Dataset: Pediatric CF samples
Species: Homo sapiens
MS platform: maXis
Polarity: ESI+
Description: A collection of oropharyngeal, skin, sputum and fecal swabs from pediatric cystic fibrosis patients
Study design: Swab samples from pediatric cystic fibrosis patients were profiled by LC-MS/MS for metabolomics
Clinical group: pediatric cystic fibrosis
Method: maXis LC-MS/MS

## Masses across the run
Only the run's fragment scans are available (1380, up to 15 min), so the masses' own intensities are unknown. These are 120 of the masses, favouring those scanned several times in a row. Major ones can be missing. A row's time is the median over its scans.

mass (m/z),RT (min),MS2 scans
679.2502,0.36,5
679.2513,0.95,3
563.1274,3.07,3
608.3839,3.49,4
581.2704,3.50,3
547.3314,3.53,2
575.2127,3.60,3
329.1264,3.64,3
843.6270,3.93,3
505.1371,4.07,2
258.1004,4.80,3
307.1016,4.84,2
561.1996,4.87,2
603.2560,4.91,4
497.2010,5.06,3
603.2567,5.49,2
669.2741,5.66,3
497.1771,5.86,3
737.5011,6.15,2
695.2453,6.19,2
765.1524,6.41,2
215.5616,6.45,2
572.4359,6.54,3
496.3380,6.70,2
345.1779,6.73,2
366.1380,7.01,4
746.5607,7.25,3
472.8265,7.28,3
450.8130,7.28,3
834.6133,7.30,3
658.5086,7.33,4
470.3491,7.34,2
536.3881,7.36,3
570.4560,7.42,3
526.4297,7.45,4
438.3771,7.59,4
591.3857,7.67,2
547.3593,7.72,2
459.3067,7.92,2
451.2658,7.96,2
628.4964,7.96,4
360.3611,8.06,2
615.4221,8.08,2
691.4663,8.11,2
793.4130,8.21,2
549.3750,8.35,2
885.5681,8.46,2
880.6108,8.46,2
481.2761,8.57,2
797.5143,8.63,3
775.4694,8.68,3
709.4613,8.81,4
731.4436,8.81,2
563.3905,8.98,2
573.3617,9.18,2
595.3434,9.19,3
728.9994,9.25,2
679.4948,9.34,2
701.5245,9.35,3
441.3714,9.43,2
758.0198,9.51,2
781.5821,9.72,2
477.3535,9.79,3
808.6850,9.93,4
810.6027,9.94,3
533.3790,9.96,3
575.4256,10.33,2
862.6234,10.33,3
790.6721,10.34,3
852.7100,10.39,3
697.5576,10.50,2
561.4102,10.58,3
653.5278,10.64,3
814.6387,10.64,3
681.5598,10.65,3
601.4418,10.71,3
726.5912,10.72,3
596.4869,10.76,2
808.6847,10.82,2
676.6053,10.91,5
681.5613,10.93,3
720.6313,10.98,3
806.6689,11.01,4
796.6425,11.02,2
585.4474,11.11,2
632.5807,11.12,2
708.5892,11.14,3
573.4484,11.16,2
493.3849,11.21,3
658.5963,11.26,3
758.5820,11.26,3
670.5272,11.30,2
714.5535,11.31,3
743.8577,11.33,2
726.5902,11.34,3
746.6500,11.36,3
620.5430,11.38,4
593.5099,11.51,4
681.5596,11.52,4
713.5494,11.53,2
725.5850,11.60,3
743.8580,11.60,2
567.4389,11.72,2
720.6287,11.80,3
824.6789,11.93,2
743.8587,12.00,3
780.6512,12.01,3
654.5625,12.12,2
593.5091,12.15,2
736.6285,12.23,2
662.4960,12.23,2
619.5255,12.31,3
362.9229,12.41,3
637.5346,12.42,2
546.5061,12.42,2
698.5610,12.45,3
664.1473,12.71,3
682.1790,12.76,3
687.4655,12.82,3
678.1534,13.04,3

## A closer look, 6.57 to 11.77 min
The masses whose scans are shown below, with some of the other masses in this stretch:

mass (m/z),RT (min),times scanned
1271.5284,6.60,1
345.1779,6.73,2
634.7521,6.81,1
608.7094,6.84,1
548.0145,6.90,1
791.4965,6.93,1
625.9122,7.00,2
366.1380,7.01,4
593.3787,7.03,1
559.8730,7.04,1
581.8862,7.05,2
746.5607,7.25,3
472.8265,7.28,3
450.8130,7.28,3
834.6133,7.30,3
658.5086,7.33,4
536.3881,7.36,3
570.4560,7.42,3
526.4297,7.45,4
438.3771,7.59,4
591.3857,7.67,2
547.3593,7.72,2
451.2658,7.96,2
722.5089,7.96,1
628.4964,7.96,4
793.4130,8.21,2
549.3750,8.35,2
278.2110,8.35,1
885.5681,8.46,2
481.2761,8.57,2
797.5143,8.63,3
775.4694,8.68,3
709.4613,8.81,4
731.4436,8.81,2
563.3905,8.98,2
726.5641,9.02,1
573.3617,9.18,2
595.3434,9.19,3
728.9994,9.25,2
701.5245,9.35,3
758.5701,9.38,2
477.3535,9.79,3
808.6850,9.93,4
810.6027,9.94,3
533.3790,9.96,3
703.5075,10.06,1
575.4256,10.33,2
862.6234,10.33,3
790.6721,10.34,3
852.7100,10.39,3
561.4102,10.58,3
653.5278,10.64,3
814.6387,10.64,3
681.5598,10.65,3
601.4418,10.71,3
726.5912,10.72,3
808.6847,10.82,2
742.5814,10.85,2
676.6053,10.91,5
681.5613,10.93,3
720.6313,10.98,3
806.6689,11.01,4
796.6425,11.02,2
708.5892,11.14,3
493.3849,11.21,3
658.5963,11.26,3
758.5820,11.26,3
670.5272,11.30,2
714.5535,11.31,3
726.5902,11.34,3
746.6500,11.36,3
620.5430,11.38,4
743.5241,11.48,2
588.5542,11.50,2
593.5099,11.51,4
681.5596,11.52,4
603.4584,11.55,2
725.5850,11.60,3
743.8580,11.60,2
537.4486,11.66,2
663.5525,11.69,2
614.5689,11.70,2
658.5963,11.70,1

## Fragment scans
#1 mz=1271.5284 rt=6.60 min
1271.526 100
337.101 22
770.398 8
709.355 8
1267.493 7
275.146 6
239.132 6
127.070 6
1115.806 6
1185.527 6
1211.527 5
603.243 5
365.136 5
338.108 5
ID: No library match. No formula scored well. Precursor loses C3H2O3 to 1185.527.

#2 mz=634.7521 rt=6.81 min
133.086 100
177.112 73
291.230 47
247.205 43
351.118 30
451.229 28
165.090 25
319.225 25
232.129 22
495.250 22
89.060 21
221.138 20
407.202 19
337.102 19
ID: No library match. No formula scored well. By mass alone: 133.086 C6H13O3+, 89.060 C4H9O2+. Often a marker: 133.086 (polyethylene glycol unit), 89.060 (polyethylene glycol unit); isomers are possible.

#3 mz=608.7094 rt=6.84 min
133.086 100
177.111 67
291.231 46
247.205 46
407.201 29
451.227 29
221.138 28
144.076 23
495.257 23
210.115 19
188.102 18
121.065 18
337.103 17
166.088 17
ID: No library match. No formula scored well. By mass alone: 144.076 C5H10N3O2+, 133.086 C6H13O3+, 121.065 C8H9O+. Often a marker: 133.086 (polyethylene glycol unit); isomers are possible.

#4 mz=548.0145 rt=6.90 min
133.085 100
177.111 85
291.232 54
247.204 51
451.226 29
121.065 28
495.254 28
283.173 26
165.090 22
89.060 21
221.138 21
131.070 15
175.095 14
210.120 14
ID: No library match. No formula scored well. By mass alone: 131.070 C6H11O3+, 121.065 C8H9O+, 89.060 C4H9O2+. Often a marker: 89.060 (polyethylene glycol unit); isomers are possible.

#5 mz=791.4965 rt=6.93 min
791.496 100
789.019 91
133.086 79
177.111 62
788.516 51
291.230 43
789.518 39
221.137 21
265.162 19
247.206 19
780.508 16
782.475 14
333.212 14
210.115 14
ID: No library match. No formula scored well. By mass alone: 133.086 C6H13O3+. Often a marker: 133.086 (polyethylene glycol unit); isomers are possible.

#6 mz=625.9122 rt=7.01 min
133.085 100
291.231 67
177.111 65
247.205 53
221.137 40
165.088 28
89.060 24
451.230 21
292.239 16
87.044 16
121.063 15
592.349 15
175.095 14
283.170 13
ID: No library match. No formula scored well. By mass alone: 89.060 C4H9O2+, 87.044 C4H7O2+. Often a marker: 89.060 (polyethylene glycol unit); isomers are possible.

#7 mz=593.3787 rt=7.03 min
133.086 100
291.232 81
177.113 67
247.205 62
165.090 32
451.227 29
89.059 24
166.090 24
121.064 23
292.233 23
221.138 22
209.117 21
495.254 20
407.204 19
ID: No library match. No formula scored well. By mass alone: 133.086 C6H13O3+, 89.059 C4H9O2+. Often a marker: 133.086 (polyethylene glycol unit), 89.059 (polyethylene glycol unit); isomers are possible.

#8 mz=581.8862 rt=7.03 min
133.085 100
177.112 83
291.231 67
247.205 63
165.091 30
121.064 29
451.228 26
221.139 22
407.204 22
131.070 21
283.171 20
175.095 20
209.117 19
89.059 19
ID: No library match. No formula scored well. By mass alone: 165.091 C10H13O2+, 89.059 C4H9O2+. Often a marker: 89.059 (polyethylene glycol unit); isomers are possible.

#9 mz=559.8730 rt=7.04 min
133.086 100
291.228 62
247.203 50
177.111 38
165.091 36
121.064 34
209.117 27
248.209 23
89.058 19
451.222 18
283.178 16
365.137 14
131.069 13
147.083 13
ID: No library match. No formula scored well. By mass alone: 165.091 C10H13O2+, 133.086 C6H13O3+, 121.064 C8H9O+. Often a marker: 133.086 (polyethylene glycol unit); isomers are possible.

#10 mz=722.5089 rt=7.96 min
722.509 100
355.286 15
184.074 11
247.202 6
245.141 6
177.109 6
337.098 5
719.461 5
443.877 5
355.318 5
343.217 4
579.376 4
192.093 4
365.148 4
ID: Level 4: C41H73NO7P+.
Peaks: 245.141 C15H19NO2+•; 337.098 C20H18O3P+; 355.286 C24H37NO+•; 722.509 precursor

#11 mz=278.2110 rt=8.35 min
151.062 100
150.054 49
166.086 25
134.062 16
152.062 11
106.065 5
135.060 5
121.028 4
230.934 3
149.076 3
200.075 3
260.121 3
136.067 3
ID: [M+H]+ of 2-Ethylhexyl 4-(dimethylamino)benzoate (C17H27NO2); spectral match. CCCCC(CC)COC(=O)c1ccc(N(C)C)cc1 Could also be Terbucarb (CNC(=O)Oc1c(C(C)(C)C)cc(C)cc1C(C)(C)C). Belongs to Benzenoids / Benzene and substituted derivatives.
Peaks: 106.065 C7H8N+; 150.054 C8H8NO2+; 151.062 C8H9NO2+•; 166.086 C9H12NO2+

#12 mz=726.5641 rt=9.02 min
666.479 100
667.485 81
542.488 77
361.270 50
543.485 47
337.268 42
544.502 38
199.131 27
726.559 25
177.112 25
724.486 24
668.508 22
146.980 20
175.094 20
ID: Best ion formula, uncertain: C45H76NO6+. This ion alone may not settle the call.

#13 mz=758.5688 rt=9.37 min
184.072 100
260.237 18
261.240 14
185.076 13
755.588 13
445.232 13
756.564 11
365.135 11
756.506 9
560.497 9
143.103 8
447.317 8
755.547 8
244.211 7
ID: C42H81NO8P+; most likely C42H80NO8P as [M+H]+. No structure assigned. Confidence 0.97.
Peaks: 260.237 C18H30N+; 365.135 C15H26O8P+; 445.232 C22H38O7P+

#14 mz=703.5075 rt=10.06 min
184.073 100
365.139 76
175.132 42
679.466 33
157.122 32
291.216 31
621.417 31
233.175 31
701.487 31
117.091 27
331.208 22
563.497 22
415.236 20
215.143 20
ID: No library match. No formula scored well. By mass alone: 157.122 C9H17O2+, 117.091 C6H13O2+.

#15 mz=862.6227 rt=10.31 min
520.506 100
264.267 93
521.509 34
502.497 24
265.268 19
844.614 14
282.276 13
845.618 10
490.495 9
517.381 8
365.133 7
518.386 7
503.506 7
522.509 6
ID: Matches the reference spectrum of Hex2Cer 18:1;O2/16:0: C46H87NO13, ion [M+H]+.
Peaks: 264.267 C18H34N+; 490.495 C33H64NO+; 502.497 C34H64NO+; 520.506 C34H66NO2+; 844.614 C46H86NO12+ (loss of H2O); 845.618 C46H87NO12+•

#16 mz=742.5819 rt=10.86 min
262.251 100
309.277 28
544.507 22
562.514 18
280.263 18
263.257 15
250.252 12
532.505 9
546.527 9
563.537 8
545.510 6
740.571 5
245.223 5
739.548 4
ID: C42H80NO9+; most likely C42H79NO9 as [M+H]+. No structure assigned. Confidence 0.95. Likely class: Sphingolipids.
Peaks: 250.252 C17H32N+; 262.251 C18H32N+; 280.263 C18H34NO+; 309.277 C20H37O2+; 532.505 C35H66NO2+; 544.507 C36H66NO2+; 563.537 C37H71O3+

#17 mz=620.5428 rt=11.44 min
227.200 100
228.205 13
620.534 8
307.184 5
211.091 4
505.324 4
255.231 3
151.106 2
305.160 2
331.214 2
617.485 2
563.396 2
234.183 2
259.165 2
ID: [M+NH4]+ of C35H70O7; a weak lead is CCCCCCCCCCCCCOCCOCCOCCOCCOCCOC(=O)CCCCCCCCCCC or something close to it. Confidence 0.56.
Peaks: 227.200 C14H27O2+

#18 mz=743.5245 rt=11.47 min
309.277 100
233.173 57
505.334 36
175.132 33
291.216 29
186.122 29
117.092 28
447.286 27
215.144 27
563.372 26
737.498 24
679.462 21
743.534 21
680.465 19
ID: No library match. No formula scored well.

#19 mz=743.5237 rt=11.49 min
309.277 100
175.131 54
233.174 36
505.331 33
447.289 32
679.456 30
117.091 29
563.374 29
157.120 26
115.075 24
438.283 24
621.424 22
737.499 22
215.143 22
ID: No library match. No formula scored well. By mass alone: 117.091 C6H13O2+, 115.075 C6H11O2+.

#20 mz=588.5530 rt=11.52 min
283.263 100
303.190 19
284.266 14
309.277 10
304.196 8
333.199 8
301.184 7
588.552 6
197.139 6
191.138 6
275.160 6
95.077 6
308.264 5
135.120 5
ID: C35H74NO5+; most likely C35H70O5 as [M+NH4]+. No structure assigned. A better scan would help confirm this. Confidence 0.83.
Ranked candidates for C35H70O5 [M+NH4]+: 0.42 2-[2-(2-tridecoxyethoxy)ethoxy]ethyl hexadecanoate, CCCCCCCCCCCCCCCC(=O)OCCOCCOCCOCCCCCCCCCCCCC; 0.58 not listed
Peaks: 283.263 C18H35O2+; 309.277 C20H37O2+; 588.552 precursor

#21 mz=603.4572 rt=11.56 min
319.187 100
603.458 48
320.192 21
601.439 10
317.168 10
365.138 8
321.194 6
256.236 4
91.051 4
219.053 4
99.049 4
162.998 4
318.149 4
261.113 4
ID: Best ion formula, uncertain: C35H64NaO6+. Confidence 0.56.
Ranked candidates for C35H64O6 [M+Na]+: 0.04 Longifolicin, CCCCCCCCCCCCCCC(O)C1CCC(C(O)CCC(O)CCCCCCCC2=CC(C)OC2=O)O1; 0.04 Murisolin, CCCCCCCCCCCCC(O)C1CCC(C(O)CCCCCCCCCCC(O)CC2=CC(C)OC2=O)O1; 0.03 Corossoline, CCCCCCCCCCCCC(O)C1CCC(C(O)CCCCC(O)CCCCCCCC2=CC(C)OC2=O)O1; 0.89 not listed
Peaks: 319.187 C17H28NaO4+; 603.458 precursor

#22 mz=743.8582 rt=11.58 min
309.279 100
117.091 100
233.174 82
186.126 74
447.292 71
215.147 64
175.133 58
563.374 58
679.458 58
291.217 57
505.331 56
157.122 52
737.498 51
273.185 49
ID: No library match. No formula scored well. By mass alone: 157.122 C9H17O2+, 117.091 C6H13O2+.

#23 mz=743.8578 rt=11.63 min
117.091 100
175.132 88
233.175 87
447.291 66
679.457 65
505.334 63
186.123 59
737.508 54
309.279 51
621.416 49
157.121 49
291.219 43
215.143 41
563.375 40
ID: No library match. No formula scored well. By mass alone: 117.091 C6H13O2+.

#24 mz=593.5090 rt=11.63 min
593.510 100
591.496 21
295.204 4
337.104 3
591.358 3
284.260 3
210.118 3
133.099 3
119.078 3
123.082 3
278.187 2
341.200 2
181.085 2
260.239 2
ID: Elutes with scan 20, and the two masses fit one molecule, C35H70O5, as [M+NH4]+ there and [M+Na]+ here. The ion is then C35H70NaO5+.

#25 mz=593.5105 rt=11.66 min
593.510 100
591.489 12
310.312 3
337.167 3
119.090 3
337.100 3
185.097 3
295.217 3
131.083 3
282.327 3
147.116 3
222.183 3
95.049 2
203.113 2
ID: Comes out with scan 20, and the two masses fit one molecule, C35H70O5, as [M+NH4]+ there and [M+Na]+ here. So this ion is probably C35H70NaO5+.

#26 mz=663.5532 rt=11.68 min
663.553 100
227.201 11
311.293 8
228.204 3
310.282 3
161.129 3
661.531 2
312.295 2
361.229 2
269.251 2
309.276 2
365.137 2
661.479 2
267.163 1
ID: Best ion formula, uncertain: C41H75O6+.

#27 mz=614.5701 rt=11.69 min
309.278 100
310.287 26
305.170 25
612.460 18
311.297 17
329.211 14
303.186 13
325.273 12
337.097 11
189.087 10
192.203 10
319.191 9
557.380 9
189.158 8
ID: Best ion formula, uncertain: C37H76NO5+.
Peaks: 309.278 C20H37O2+; 325.273 C20H37O3+

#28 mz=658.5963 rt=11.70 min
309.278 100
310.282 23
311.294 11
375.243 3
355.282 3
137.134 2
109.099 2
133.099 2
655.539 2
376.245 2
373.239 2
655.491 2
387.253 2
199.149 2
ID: Best ion formula, uncertain: C39H80NO6+. Confidence 0.59.
Ranked candidates for C39H76O6 [M+NH4]+: 0.15 CCCCCCCCC=CCCCCCCCC(=O)OCCOCCOCCOCCOCCCCCCCCCCCCC (in silico); 0.85 not listed
Peaks: 309.278 C20H37O2+; 311.294 C20H39O2+

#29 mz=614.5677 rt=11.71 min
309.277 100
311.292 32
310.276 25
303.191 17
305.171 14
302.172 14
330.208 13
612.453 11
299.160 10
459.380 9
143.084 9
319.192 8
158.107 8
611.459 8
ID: C37H76NO5+; most likely C37H72O5 as [M+NH4]+. No structure assigned. A better scan would help confirm this. Confidence 0.78.
Peaks: 309.277 C20H37O2+; 311.292 C20H39O2+

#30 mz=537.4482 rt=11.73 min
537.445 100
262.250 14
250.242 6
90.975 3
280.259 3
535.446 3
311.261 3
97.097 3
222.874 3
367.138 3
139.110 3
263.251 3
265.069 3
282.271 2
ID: Composition C31H62NaO5+; not identified further. This ion alone may not settle the call.

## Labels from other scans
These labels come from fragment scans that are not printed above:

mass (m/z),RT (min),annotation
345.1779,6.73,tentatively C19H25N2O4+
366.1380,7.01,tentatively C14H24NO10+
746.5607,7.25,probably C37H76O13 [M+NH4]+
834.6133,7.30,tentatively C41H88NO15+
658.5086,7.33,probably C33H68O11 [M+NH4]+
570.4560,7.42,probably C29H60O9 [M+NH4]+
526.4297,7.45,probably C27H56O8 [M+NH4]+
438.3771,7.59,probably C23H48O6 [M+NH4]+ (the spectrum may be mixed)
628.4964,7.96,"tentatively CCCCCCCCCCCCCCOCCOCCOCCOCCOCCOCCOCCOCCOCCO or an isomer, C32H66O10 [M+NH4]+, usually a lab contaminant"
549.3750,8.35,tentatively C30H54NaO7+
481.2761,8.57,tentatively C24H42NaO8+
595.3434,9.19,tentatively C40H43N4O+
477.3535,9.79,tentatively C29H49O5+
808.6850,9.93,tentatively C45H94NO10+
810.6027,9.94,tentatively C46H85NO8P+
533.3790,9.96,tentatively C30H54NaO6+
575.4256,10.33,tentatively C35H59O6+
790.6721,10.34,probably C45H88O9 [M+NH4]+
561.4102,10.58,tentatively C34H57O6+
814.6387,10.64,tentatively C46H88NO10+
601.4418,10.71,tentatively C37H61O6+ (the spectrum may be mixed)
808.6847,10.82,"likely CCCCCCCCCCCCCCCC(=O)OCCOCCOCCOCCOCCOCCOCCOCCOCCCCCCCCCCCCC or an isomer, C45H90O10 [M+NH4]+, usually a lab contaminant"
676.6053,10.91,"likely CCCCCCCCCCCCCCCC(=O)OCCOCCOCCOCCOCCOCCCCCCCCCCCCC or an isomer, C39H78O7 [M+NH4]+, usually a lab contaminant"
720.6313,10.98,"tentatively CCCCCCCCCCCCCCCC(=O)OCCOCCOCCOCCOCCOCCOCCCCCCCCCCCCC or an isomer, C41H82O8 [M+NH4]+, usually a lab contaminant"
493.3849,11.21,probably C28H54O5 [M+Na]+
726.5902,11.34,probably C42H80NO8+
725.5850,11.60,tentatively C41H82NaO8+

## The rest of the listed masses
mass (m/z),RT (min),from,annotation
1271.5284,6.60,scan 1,unlabelled
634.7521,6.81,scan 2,unlabelled
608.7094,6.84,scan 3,unlabelled
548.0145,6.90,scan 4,unlabelled
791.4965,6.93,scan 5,unlabelled
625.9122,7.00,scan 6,unlabelled
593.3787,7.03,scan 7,unlabelled
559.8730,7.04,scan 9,unlabelled
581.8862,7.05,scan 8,unlabelled
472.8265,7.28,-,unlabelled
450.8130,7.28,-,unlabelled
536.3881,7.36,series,"likely an ethoxylated polymer, one of a series 44.026 Da apart in neutral mass"
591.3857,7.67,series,"likely an ethoxylated polymer, one of a series 44.026 Da apart in neutral mass"
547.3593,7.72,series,"likely an ethoxylated polymer, one of a series 44.026 Da apart in neutral mass"
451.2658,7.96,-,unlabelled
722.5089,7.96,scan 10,C41H73NO7P+
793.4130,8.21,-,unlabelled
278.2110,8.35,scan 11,"putatively 2-Ethylhexyl 4-(dimethylamino)benzoate or an isomer, C17H27NO2 [M+H]+"
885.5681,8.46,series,"likely an ethoxylated polymer, one of a series 44.026 Da apart in neutral mass"
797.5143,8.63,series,"likely an ethoxylated polymer, one of a series 44.026 Da apart in neutral mass"
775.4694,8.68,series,"likely an ethoxylated polymer, one of a series 44.026 Da apart in neutral mass"
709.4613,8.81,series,"likely an ethoxylated polymer, one of a series 44.026 Da apart in neutral mass"
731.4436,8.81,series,"likely an ethoxylated polymer, one of a series 44.026 Da apart in neutral mass"
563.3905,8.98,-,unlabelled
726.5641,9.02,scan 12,tentatively C45H76NO6+
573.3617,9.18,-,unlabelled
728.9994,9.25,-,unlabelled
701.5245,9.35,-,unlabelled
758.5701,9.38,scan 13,probably C42H80NO8P [M+H]+
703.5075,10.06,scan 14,unlabelled
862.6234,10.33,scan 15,"putatively Hex2Cer 18:1;O2/16:0, C46H87NO13 [M+H]+"
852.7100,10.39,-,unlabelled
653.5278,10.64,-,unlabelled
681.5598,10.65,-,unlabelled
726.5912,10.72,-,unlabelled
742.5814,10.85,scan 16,probably C42H79NO9 [M+H]+
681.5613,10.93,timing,"probably [M+Na]+ of the molecule that gives 676.6053 (C39H78O7), usually a lab contaminant"
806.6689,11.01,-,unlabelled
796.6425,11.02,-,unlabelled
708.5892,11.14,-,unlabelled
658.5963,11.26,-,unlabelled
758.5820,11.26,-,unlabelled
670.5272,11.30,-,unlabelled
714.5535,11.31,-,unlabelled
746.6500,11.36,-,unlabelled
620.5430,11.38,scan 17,"tentatively CCCCCCCCCCCCCOCCOCCOCCOCCOCCOC(=O)CCCCCCCCCCC or an isomer, C35H70O7 [M+NH4]+, usually a lab contaminant"
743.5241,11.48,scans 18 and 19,unlabelled
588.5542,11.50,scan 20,probably C35H70O5 [M+NH4]+
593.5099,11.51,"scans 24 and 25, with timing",probably [M+Na]+ of the molecule that gives 588.5542 (C35H70O5)
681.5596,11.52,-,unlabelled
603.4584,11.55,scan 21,tentatively C35H64NaO6+
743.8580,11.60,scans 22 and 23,unlabelled
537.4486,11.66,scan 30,probably C31H62NaO5+
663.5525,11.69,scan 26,tentatively C41H75O6+
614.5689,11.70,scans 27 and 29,probably C37H72O5 [M+NH4]+
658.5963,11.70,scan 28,tentatively C39H80NO6+

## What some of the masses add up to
- At 10.91 min, 2 masses probably come from one molecule, likely CCCCCCCCCCCCCCCC(=O)OCCOCCOCCOCCOCCOCCCCCCCCCCCCC or an isomer (C39H78O7), usually a lab contaminant: 676.6053 [M+NH4]+ and 681.5613 [M+Na]+.
- At 11.50 min, 2 masses probably come from one molecule, C35H70O5: 588.5542 [M+NH4]+ and 593.5099 [M+Na]+.